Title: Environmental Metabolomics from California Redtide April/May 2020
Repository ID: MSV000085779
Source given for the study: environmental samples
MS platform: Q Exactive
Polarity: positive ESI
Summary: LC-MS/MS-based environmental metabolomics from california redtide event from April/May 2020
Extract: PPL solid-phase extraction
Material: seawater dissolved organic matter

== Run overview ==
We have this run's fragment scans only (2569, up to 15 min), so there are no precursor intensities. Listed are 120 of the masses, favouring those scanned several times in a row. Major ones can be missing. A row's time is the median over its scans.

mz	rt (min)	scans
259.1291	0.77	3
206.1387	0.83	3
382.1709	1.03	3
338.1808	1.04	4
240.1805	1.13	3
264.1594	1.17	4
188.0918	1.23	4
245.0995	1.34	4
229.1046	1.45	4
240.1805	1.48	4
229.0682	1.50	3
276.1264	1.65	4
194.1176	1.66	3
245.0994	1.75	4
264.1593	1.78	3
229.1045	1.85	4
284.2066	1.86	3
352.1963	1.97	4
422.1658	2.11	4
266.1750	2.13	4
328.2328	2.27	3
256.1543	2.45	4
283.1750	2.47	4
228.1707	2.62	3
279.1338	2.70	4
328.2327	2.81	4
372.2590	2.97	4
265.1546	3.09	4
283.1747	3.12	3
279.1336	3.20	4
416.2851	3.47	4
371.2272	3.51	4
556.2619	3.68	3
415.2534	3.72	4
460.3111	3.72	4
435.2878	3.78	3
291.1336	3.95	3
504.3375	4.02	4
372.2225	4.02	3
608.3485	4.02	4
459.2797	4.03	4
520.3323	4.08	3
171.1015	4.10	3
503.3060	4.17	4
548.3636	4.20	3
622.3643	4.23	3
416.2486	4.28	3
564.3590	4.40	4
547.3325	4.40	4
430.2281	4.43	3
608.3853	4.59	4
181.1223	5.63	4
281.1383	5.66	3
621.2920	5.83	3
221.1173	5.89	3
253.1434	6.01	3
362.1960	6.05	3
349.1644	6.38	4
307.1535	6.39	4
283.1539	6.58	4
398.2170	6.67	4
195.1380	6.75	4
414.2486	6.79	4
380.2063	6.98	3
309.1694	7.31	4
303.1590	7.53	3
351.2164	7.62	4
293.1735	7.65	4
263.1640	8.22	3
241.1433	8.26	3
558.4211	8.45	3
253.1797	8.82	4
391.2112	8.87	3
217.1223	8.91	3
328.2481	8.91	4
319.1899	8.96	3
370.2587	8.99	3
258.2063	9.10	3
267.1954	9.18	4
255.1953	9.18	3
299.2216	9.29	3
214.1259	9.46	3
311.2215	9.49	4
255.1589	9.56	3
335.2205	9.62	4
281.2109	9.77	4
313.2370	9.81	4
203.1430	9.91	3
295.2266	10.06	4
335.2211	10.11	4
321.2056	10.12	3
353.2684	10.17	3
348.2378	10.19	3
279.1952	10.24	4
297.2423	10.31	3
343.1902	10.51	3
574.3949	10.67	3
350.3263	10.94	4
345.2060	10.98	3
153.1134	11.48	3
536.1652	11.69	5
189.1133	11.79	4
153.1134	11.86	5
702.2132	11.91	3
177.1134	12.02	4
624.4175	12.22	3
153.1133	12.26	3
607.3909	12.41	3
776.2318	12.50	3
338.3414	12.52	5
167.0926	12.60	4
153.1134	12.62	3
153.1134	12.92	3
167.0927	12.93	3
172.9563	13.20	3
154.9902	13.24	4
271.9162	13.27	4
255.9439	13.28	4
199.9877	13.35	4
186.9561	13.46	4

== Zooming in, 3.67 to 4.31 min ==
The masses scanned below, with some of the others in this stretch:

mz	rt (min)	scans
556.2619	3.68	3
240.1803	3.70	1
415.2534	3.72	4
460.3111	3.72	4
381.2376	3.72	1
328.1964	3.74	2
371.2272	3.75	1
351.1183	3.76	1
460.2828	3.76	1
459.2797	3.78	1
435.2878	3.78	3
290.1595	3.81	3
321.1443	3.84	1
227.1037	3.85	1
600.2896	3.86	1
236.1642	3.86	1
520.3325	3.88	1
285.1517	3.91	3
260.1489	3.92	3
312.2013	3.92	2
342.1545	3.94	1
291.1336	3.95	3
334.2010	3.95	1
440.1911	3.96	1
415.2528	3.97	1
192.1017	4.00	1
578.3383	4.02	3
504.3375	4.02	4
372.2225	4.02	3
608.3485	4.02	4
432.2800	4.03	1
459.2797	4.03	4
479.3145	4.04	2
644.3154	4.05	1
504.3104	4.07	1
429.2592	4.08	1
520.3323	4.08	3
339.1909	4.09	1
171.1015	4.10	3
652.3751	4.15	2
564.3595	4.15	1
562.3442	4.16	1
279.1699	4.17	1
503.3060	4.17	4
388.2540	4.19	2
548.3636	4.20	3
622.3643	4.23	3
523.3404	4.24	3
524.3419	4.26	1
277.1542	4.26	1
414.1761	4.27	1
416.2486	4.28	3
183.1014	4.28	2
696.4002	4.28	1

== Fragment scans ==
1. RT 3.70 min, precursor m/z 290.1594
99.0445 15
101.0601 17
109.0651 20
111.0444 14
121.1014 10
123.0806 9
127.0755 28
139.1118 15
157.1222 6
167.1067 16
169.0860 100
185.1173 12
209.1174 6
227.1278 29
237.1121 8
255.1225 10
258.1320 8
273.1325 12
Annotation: Ion C13H24NO6+, likely [M+NH4]+ of C13H20O6; structure open. (p = 0.91).
Peak assignments:
m/z 99.0445 C5H7O2+
m/z 101.0601 C5H9O2+
m/z 109.0651 C7H9O+
m/z 111.0444 C6H7O2+
m/z 127.0755 C7H11O2+
m/z 139.1118 C9H15O+
m/z 157.1222 C9H17O2+
m/z 167.1067 C10H15O2+
m/z 169.0860 C9H13O3+
m/z 185.1173 C10H17O3+
m/z 209.1174 C12H17O3+
m/z 227.1278 C12H19O4+ (loss of CH5NO2)
m/z 237.1121 C13H17O4+ (loss of 2 H2O + NH3)
Ranked candidates for C13H20O6 [M+NH4]+:
6,8-dioxotridecanedioic acid, O=C(O)CCCCC(=O)CC(=O)CCCCC(=O)O, p=0.05
CCC1CC(=O)OC(C)CC(=O)OC(C)CC(=O)O1, p=0.03
CC(C)(CC(=O)CC(=O)CC(C)(C)C(=O)O)C(=O)O (in silico), p=0.03
not listed, p=0.89

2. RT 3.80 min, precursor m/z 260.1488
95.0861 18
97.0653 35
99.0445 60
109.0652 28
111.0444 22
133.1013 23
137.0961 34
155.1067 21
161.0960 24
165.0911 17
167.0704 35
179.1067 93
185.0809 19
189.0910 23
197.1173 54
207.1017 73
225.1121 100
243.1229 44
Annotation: Ion C12H22NO5+, likely [M+NH4]+ of C12H18O5; structure open. (p = 0.99).
Peak assignments:
m/z 95.0861 C7H11+
m/z 97.0653 C6H9O+
m/z 99.0445 C5H7O2+
m/z 109.0652 C7H9O+
m/z 111.0444 C6H7O2+
m/z 137.0961 C9H13O+
m/z 155.1067 C9H15O2+
m/z 161.0960 C11H13O+
m/z 165.0911 C10H13O2+
m/z 167.0704 C9H11O3+
m/z 179.1067 C11H15O2+
m/z 185.0809 C9H13O4+ (loss of C3H9NO)
m/z 189.0910 C12H13O2+
m/z 197.1173 C11H17O3+ (loss of CH5NO2)
m/z 207.1017 C12H15O3+ (loss of 2 H2O + NH3)
m/z 225.1121 C12H17O4+ (loss of H2O + NH3)
m/z 243.1229 C12H19O5+ (loss of NH3)

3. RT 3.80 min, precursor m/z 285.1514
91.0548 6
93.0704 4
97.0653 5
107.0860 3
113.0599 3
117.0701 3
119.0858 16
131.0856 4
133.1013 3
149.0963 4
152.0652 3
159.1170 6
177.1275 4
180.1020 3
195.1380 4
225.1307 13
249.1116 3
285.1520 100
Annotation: Ion formula probably C15H25O3S+. (p = 0.85).
Peak assignments:
m/z 91.0548 C7H7+
m/z 93.0704 C7H9+
m/z 97.0653 C6H9O+
m/z 107.0860 C8H11+
m/z 113.0599 C6H9O2+
m/z 117.0701 C9H9+
m/z 119.0858 C9H11+
m/z 131.0856 C10H11+
m/z 149.0963 C10H13O+
m/z 152.0652 C9H12S+•
m/z 159.1170 C12H15+
m/z 177.1275 C12H17O+
m/z 195.1380 C12H19O2+ (loss of C3H6OS)
m/z 225.1307 C13H21OS+ (loss of C2H4O2)
m/z 285.1520 precursor

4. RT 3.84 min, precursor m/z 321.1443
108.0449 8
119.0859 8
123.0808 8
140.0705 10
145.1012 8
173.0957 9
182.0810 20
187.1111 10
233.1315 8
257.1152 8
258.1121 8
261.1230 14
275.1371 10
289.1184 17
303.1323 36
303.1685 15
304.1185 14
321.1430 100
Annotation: Precursor loses NH3 to 304.1185, CH4O to 289.1184, C2H4O2 to 261.1230. Small ions: 119.0859 C9H11+, 108.0449 C6H6NO+. No confident formula. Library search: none.

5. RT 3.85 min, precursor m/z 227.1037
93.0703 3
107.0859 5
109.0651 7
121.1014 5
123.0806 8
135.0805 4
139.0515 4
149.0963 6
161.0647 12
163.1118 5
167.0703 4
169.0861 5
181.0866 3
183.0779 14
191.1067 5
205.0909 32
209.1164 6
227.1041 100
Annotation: Small ions: 163.1118 C11H15O+, 149.0963 C10H13O+, 109.0651 C7H9O+, 107.0859 C8H11+, 93.0703 C7H9+. No confident formula. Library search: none.

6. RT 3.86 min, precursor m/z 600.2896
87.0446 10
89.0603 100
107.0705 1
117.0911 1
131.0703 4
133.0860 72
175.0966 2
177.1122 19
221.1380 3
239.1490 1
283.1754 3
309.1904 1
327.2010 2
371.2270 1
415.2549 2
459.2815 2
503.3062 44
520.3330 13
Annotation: Tentatively O=S(=O)(O)OCCOCCOCCOCCOCCOCCOCCOCCOCCOCCOCCO (C22H46O15S, [M+NH4]+). (p = 0.67).
Peak assignments:
m/z 87.0446 C4H7O2+
m/z 89.0603 C4H9O2+
m/z 177.1122 C8H17O4+
Ranked candidates for C22H46O15S [M+NH4]+:
O=S(=O)(O)OCCOCCOCCOCCOCCOCCOCCOCCOCCOCCOCCO, p=0.67
not listed, p=0.33

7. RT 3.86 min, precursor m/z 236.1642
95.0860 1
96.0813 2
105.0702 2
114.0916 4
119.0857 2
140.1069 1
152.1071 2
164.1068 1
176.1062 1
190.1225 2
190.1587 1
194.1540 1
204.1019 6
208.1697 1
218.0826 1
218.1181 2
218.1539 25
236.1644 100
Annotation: Composition C14H22NO2+; not identified further. (p = 1.00).
Peak assignments:
m/z 96.0813 C6H10N+
m/z 105.0702 C8H9+
m/z 114.0916 C6H12NO+
m/z 119.0857 C9H11+
m/z 152.1071 C9H14NO+ (loss of C5H8O)
m/z 164.1068 C10H14NO+ (loss of C4H8O)
m/z 190.1225 C12H16NO+ (loss of C2H6O)
m/z 190.1587 C13H20N+ (loss of CH2O2)
m/z 194.1540 C12H20NO+ (loss of C2H2O)
m/z 208.1697 C13H22NO+ (loss of CO)
m/z 218.1539 C14H20NO+ (loss of H2O)
m/z 236.1644 precursor

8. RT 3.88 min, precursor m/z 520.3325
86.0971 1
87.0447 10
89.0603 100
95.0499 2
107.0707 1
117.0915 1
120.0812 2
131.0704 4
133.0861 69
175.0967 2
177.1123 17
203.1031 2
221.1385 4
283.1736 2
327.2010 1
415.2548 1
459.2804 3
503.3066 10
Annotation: [M+NH4]+, C22H46O12, OCCOCCOCCOCCOCCOCCOCCOCCOCCOCCOCCO, undecaethylene glycol [level 2].
Peak assignments:
m/z 87.0447 C4H7O2+
m/z 89.0603 C4H9O2+
m/z 131.0704 C6H11O3+
m/z 175.0967 C8H15O4+
m/z 177.1123 C8H17O4+
m/z 221.1385 C10H21O5+
m/z 503.3066 C22H47O12+ (loss of NH3)

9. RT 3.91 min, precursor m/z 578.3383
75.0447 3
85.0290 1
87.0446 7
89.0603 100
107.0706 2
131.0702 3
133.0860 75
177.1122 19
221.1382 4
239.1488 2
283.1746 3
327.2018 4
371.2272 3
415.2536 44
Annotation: Ion formula probably C24H52NO14+. (p = 0.85). Class: Organooxygen compounds.
Peak assignments:
m/z 87.0446 C4H7O2+
m/z 89.0603 C4H9O2+
m/z 177.1122 C8H17O4+
m/z 221.1382 C10H21O5+

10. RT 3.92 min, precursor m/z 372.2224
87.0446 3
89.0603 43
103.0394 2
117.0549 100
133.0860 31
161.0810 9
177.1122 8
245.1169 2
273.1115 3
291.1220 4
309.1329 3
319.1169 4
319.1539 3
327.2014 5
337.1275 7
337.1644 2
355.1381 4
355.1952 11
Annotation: [M+NH4]+ of C15H30O9, probably COC(=O)COCCOCCOCCOCCOCCOCCO. (p = 0.72).
Peak assignments:
m/z 89.0603 C4H9O2+
m/z 117.0549 C5H9O3+
m/z 161.0810 C7H13O4+
m/z 177.1122 C8H17O4+
m/z 327.2014 C14H31O8+ (loss of CH3NO)
Ranked candidates for C15H30O9 [M+NH4]+:
COC(=O)COCCOCCOCCOCCOCCOCCO, p=0.72
O=C(O)CCOCCOCCOCCOCCOCCOCCO, p=0.05
not listed, p=0.23

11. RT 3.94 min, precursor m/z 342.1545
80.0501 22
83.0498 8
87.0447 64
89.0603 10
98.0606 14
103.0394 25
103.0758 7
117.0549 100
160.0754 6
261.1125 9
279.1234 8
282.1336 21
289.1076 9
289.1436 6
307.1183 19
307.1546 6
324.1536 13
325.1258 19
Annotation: Composition C16H24NO7+; not identified further. (p = 1.00).
Peak assignments:
m/z 80.0501 C5H6N+
m/z 83.0498 C5H7O+
m/z 87.0447 C4H7O2+
m/z 89.0603 C4H9O2+
m/z 98.0606 C5H8NO+
m/z 103.0394 C4H7O3+
m/z 103.0758 C5H11O2+
m/z 117.0549 C5H9O3+
m/z 160.0754 C10H10NO+
m/z 261.1125 C15H17O4+
m/z 279.1234 C15H19O5+ (loss of CH5NO2)
m/z 282.1336 C14H20NO5+ (loss of C2H4O2)
m/z 289.1076 C16H17O5+ (loss of 2 H2O + NH3)
m/z 307.1183 C16H19O6+ (loss of H2O + NH3)

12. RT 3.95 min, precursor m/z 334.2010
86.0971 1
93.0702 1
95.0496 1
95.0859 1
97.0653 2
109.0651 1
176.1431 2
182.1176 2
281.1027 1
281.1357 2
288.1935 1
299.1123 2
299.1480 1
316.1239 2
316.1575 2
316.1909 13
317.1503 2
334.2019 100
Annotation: Composition C19H28NO4+; not identified further. This scan alone may not settle the call. (p = 0.95).
Peak assignments:
m/z 86.0971 C5H12N+
m/z 93.0702 C7H9+
m/z 95.0496 C6H7O+
m/z 95.0859 C7H11+
m/z 97.0653 C6H9O+
m/z 109.0651 C7H9O+
m/z 176.1431 C12H18N+
m/z 182.1176 C10H16NO2+
m/z 316.1909 C19H26NO3+ (loss of H2O)
m/z 334.2019 precursor

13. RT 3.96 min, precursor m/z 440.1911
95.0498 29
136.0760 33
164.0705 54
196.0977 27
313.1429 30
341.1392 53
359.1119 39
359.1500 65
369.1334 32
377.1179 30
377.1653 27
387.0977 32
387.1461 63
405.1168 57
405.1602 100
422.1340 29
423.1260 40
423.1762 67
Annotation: Ion formula probably C21H30NO9+. (p = 0.84).
Peak assignments:
m/z 95.0498 C6H7O+
m/z 164.0705 C9H10NO2+
m/z 196.0977 C10H14NO3+
m/z 341.1392 C20H21O5+
m/z 359.1500 C20H23O6+
m/z 369.1334 C21H21O6+
m/z 387.1461 C21H23O7+ (loss of 2 H2O + NH3)

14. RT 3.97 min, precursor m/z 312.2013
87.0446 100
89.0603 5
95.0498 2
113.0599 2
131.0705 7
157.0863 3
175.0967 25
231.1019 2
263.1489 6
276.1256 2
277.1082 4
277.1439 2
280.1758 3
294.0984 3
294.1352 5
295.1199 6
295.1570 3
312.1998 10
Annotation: Ion C13H30NO7+, likely [M+NH4]+ of C13H26O7; structure open. (p = 0.95).
Peak assignments:
m/z 87.0446 C4H7O2+
m/z 89.0603 C4H9O2+
m/z 131.0705 C6H11O3+
m/z 263.1489 C12H23O6+
m/z 312.1998 precursor
Ranked candidates for C13H26O7 [M+NH4]+:
COCCOCCOCCOCCOCCOC(C)=O, p=0.18
2-methoxy-1,4,7,10,13,16-hexaoxacyclooctadecane, COC1COCCOCCOCCOCCOCCO1, p=0.07
COCCOCCOCCOCCOCCOCC=O, p=0.03
not listed, p=0.72

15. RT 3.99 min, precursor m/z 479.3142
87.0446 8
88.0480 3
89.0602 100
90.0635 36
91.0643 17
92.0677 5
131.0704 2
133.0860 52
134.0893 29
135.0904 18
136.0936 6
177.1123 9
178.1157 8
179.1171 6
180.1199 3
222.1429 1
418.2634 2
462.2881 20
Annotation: Small ions: 89.0602 C4H9O2+, 87.0446 C4H7O2+. Commonly read as 89.0602 (polyethylene glycol unit), though other structures fit. No confident formula. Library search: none.

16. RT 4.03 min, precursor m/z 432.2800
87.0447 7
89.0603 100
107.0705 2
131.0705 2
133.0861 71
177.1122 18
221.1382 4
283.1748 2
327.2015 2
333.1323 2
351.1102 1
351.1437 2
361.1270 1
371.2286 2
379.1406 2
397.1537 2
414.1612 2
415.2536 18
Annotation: Tentatively Nonaethylene glycol, OCCOCCOCCOCCOCCOCCOCCOCCOCCO (C18H38O10, [M+NH4]+). (p = 0.56).
Peak assignments:
m/z 87.0447 C4H7O2+
m/z 89.0603 C4H9O2+
m/z 177.1122 C8H17O4+
Ranked candidates for C18H38O10 [M+NH4]+:
Nonaethylene glycol, OCCOCCOCCOCCOCCOCCOCCOCCOCCO, p=0.56
not listed, p=0.44

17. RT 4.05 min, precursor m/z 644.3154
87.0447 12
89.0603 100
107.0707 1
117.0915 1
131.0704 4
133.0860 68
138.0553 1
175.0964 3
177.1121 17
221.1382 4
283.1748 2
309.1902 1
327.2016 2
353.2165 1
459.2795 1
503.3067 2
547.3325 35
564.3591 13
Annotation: Tentatively O=S(=O)(O)OCCOCCOCCOCCOCCOCCOCCOCCOCCOCCOCCOCCO (C24H50O16S, [M+NH4]+). (p = 0.64).
Peak assignments:
m/z 87.0447 C4H7O2+
m/z 89.0603 C4H9O2+
m/z 177.1121 C8H17O4+
Ranked candidates for C24H50O16S [M+NH4]+:
O=S(=O)(O)OCCOCCOCCOCCOCCOCCOCCOCCOCCOCCOCCOCCO, p=0.64
not listed, p=0.36

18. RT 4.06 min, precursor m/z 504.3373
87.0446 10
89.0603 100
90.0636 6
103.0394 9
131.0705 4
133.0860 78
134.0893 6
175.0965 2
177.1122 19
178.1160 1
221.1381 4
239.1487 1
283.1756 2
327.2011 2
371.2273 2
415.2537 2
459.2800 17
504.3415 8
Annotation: Tentatively CCOCCOCCOCCOCCOCCOCCOCCOCCOCCOCCO (C22H46O11, [M+NH4]+). (p = 0.64).
Peak assignments:
m/z 87.0446 C4H7O2+
m/z 89.0603 C4H9O2+
m/z 103.0394 C4H7O3+
m/z 177.1122 C8H17O4+
m/z 504.3415 precursor
Ranked candidates for C22H46O11 [M+NH4]+:
CCOCCOCCOCCOCCOCCOCCOCCOCCOCCOCCO, p=0.64
OCCOCCOCCOCCOCCCCOCCOCCOCCOCCOCCO, p=0.03
not listed, p=0.33

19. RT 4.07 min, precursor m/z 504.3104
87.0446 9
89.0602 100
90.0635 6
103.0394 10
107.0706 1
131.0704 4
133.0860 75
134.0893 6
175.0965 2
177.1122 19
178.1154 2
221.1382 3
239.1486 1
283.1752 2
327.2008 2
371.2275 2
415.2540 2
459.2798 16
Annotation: [M+H]+ of C22H46O12, probably undecaethylene glycol, OCCOCCOCCOCCOCCOCCOCCOCCOCCOCCOCCO. (p = 0.80) Class: Organooxygen compounds. What was isolated is the M+1 isotope of that ion.

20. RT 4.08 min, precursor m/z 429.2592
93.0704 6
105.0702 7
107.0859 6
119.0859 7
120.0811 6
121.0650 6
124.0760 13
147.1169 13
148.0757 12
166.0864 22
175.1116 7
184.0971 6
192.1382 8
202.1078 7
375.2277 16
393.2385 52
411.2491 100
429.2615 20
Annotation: Ion C21H37N2O7+, likely [M+H]+ of C21H36N2O7; structure open. (p = 0.98).
Peak assignments:
m/z 93.0704 C7H9+
m/z 105.0702 C8H9+
m/z 107.0859 C8H11+
m/z 119.0859 C9H11+
m/z 120.0811 C8H10N+
m/z 121.0650 C8H9O+
m/z 124.0760 C7H10NO+
m/z 147.1169 C11H15+
m/z 148.0757 C9H10NO+
m/z 166.0864 C9H12NO2+
m/z 175.1116 C12H15O+
m/z 184.0971 C9H14NO3+
m/z 192.1382 C12H18NO+
m/z 202.1078 C9H16NO4+
m/z 393.2385 C21H33N2O5+ (loss of 2 H2O)
m/z 411.2491 C21H35N2O6+ (loss of H2O)
m/z 429.2615 precursor

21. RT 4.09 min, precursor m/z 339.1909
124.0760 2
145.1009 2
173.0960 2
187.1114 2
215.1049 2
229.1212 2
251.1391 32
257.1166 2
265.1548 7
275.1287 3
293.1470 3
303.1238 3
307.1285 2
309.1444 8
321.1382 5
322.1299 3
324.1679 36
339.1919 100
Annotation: Ion formula probably C17H27N2O5+. This scan alone may not settle the call.

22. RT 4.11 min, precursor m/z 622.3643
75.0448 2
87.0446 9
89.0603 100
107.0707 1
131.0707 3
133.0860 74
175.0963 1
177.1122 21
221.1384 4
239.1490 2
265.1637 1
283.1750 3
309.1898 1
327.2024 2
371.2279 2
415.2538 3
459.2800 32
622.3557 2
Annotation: Ion C26H56NO15+, likely [M+NH4]+ of C26H52O15; structure open. (p = 0.73). Class: Organooxygen compounds.
Peak assignments:
m/z 87.0446 C4H7O2+
m/z 89.0603 C4H9O2+
m/z 177.1122 C8H17O4+
m/z 221.1384 C10H21O5+
Ranked candidates for C26H52O15 [M+NH4]+:
CC1OC(OCCOCCOCCOCCOCCOCCOCCOCCOCCOCCO)C(O)C(O)C1O (in silico), p=0.10
OCCOCCOCCOCCOCCOCCOCCOCCOCCOCCOC1CC(O)C(O)C(CO)O1 (in silico), p=0.03
not listed, p=0.87

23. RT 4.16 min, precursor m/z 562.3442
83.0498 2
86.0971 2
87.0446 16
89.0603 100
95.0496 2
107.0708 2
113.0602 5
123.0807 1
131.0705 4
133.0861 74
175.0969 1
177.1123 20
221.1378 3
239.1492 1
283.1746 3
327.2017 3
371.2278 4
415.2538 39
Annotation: Ion formula probably C24H52NO13+. (p = 0.66).
Peak assignments:
m/z 87.0446 C4H7O2+
m/z 89.0603 C4H9O2+
m/z 113.0602 C6H9O2+
m/z 177.1123 C8H17O4+
m/z 371.2278 C16H35O9+
Ranked candidates for C24H48O13 [M+NH4]+:
O=CCOCCOCCOCCOCCOCCOCCOCCOCCOCCOCCOCCO, p=0.26
COC(=O)CCOCCOCCOCCOCCOCCOCCOCCOCCOCCOCCO, p=0.04
not listed, p=0.70

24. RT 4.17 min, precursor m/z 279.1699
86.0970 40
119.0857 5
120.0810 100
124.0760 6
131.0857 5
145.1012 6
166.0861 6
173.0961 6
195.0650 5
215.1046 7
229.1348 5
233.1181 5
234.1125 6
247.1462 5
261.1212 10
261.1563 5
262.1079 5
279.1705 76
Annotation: Tentatively H-Phe-Leu-OH, CC(C)CC(NC(=O)C(N)Cc1ccccc1)C(=O)O or a related isomer (C15H22N2O3, [M+H]+). (p = 0.51).
Peak assignments:
m/z 86.0970 C5H12N+
m/z 119.0857 C9H11+
m/z 120.0810 C8H10N+
m/z 124.0760 C7H10NO+
m/z 131.0857 C10H11+
m/z 166.0861 C9H12NO2+
m/z 173.0961 C12H13O+
m/z 229.1348 C14H17N2O+
m/z 233.1181 C14H17O3+ (loss of CH6N2)
m/z 234.1125 C13H16NO3+ (loss of C2H7N)
m/z 279.1705 precursor

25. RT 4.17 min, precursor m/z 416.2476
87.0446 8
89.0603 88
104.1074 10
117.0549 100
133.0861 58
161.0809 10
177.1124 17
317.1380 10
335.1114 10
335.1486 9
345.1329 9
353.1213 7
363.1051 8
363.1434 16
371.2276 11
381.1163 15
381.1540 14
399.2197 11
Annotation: Tentatively COC(=O)COCCOCCOCCOCCOCCOCCOCCO or a related isomer (C17H34O10, [M+NH4]+). (p = 0.52).
Peak assignments:
m/z 87.0446 C4H7O2+
m/z 89.0603 C4H9O2+
m/z 117.0549 C5H9O3+
m/z 161.0809 C7H13O4+
m/z 177.1124 C8H17O4+
Ranked candidates for C17H34O10 [M+NH4]+:
COC(=O)COCCOCCOCCOCCOCCOCCOCCO, p=0.38
not listed, p=0.62

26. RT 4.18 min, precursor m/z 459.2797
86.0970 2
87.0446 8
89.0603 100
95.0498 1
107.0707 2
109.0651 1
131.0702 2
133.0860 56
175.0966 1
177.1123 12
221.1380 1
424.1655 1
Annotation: Composition C20H43O11+; not identified further. (p = 0.99).
Peak assignments:
m/z 87.0446 C4H7O2+
m/z 89.0603 C4H9O2+
m/z 177.1123 C8H17O4+

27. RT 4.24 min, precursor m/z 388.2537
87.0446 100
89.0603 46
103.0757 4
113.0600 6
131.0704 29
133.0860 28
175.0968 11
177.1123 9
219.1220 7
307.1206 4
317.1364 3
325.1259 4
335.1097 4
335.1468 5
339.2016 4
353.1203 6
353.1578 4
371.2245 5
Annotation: Tentatively COC(COCCOCCOCCOCCOCCOCCO)OC or a related isomer (C16H34O9, [M+NH4]+). (p = 0.51).
Peak assignments:
m/z 87.0446 C4H7O2+
m/z 89.0603 C4H9O2+
m/z 103.0757 C5H11O2+
m/z 113.0600 C6H9O2+
m/z 131.0704 C6H11O3+
m/z 175.0968 C8H15O4+
m/z 177.1123 C8H17O4+

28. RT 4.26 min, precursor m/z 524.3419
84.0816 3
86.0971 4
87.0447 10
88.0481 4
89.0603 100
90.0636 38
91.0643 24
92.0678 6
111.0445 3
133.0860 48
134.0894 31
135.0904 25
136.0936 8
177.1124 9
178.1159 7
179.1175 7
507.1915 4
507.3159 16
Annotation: Small ions: 89.0603 C4H9O2+, 87.0447 C4H7O2+. Commonly read as 89.0603 (polyethylene glycol unit), though other structures fit. No confident formula. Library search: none.

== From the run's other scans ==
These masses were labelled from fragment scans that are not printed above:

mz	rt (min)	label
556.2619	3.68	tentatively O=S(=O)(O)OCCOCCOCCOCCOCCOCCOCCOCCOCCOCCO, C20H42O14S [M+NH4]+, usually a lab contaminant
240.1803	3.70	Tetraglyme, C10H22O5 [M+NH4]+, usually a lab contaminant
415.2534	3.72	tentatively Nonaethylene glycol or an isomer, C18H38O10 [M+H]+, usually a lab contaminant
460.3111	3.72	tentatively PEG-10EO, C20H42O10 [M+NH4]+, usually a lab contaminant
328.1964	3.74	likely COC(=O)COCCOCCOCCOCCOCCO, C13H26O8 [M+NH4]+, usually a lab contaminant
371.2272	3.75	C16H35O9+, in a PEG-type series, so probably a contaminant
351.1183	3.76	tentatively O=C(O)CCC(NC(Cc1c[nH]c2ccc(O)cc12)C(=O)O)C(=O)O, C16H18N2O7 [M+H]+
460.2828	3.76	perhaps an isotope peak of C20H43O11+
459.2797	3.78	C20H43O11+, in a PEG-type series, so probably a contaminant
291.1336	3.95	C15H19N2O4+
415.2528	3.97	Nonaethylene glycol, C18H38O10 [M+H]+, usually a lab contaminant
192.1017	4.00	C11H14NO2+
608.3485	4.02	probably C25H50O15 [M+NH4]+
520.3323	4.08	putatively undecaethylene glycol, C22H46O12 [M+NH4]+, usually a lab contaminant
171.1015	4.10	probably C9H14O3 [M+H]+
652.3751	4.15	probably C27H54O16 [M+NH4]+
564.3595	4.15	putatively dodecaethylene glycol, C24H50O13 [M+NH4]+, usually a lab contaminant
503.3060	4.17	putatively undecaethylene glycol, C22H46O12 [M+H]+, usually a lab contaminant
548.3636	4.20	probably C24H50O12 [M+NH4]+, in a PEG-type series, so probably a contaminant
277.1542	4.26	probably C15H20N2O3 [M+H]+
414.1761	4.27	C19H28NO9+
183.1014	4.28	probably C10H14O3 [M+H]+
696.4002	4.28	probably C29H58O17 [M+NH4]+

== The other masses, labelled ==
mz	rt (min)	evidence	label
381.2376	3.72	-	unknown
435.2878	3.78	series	probably a PEG-type polymer or detergent, in a series 44.026 Da apart in neutral mass
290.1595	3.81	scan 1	probably C13H20O6 [M+NH4]+
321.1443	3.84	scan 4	unknown
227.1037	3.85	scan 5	unknown
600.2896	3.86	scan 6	tentatively O=S(=O)(O)OCCOCCOCCOCCOCCOCCOCCOCCOCCOCCOCCO, C22H46O15S [M+NH4]+, usually a lab contaminant
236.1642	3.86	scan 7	C14H22NO2+
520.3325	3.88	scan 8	putatively undecaethylene glycol, C22H46O12 [M+NH4]+, usually a lab contaminant
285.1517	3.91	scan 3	tentatively C15H25O3S+
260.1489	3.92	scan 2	probably C12H18O5 [M+NH4]+
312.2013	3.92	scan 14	probably C13H26O7 [M+NH4]+
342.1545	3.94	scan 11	C16H24NO7+
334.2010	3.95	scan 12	probably C19H28NO4+
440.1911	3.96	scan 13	tentatively C21H30NO9+
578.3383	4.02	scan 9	tentatively C24H52NO14+
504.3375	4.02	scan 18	tentatively CCOCCOCCOCCOCCOCCOCCOCCOCCOCCOCCO, C22H46O11 [M+NH4]+, usually a lab contaminant
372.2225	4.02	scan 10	likely COC(=O)COCCOCCOCCOCCOCCOCCO, C15H30O9 [M+NH4]+, usually a lab contaminant
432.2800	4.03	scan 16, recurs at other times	tentatively Nonaethylene glycol, C18H38O10 [M+NH4]+, usually a lab contaminant (perhaps background, or a peak's tail)
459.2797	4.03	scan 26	C20H43O11+, in a PEG-type series, so probably a contaminant
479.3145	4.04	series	probably a PEG-type polymer or detergent, in a series 44.026 Da apart in neutral mass
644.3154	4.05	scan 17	tentatively O=S(=O)(O)OCCOCCOCCOCCOCCOCCOCCOCCOCCOCCOCCOCCO, C24H50O16S [M+NH4]+, usually a lab contaminant
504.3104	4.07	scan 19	perhaps an isotope peak of C22H47O12+
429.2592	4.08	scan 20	probably C21H36N2O7 [M+H]+
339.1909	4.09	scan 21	tentatively C17H27N2O5+
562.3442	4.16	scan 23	tentatively C24H52NO13+
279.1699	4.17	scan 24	tentatively H-Phe-Leu-OH or an isomer, C15H22N2O3 [M+H]+
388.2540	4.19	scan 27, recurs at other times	tentatively COC(COCCOCCOCCOCCOCCOCCO)OC or an isomer, C16H34O9 [M+NH4]+, usually a lab contaminant (perhaps background, or a peak's tail)
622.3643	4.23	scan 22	probably C26H52O15 [M+NH4]+
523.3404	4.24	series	probably a PEG-type polymer or detergent, in a series 44.026 Da apart in neutral mass
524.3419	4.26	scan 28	unknown
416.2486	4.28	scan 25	tentatively COC(=O)COCCOCCOCCOCCOCCOCCOCCO or an isomer, C17H34O10 [M+NH4]+, usually a lab contaminant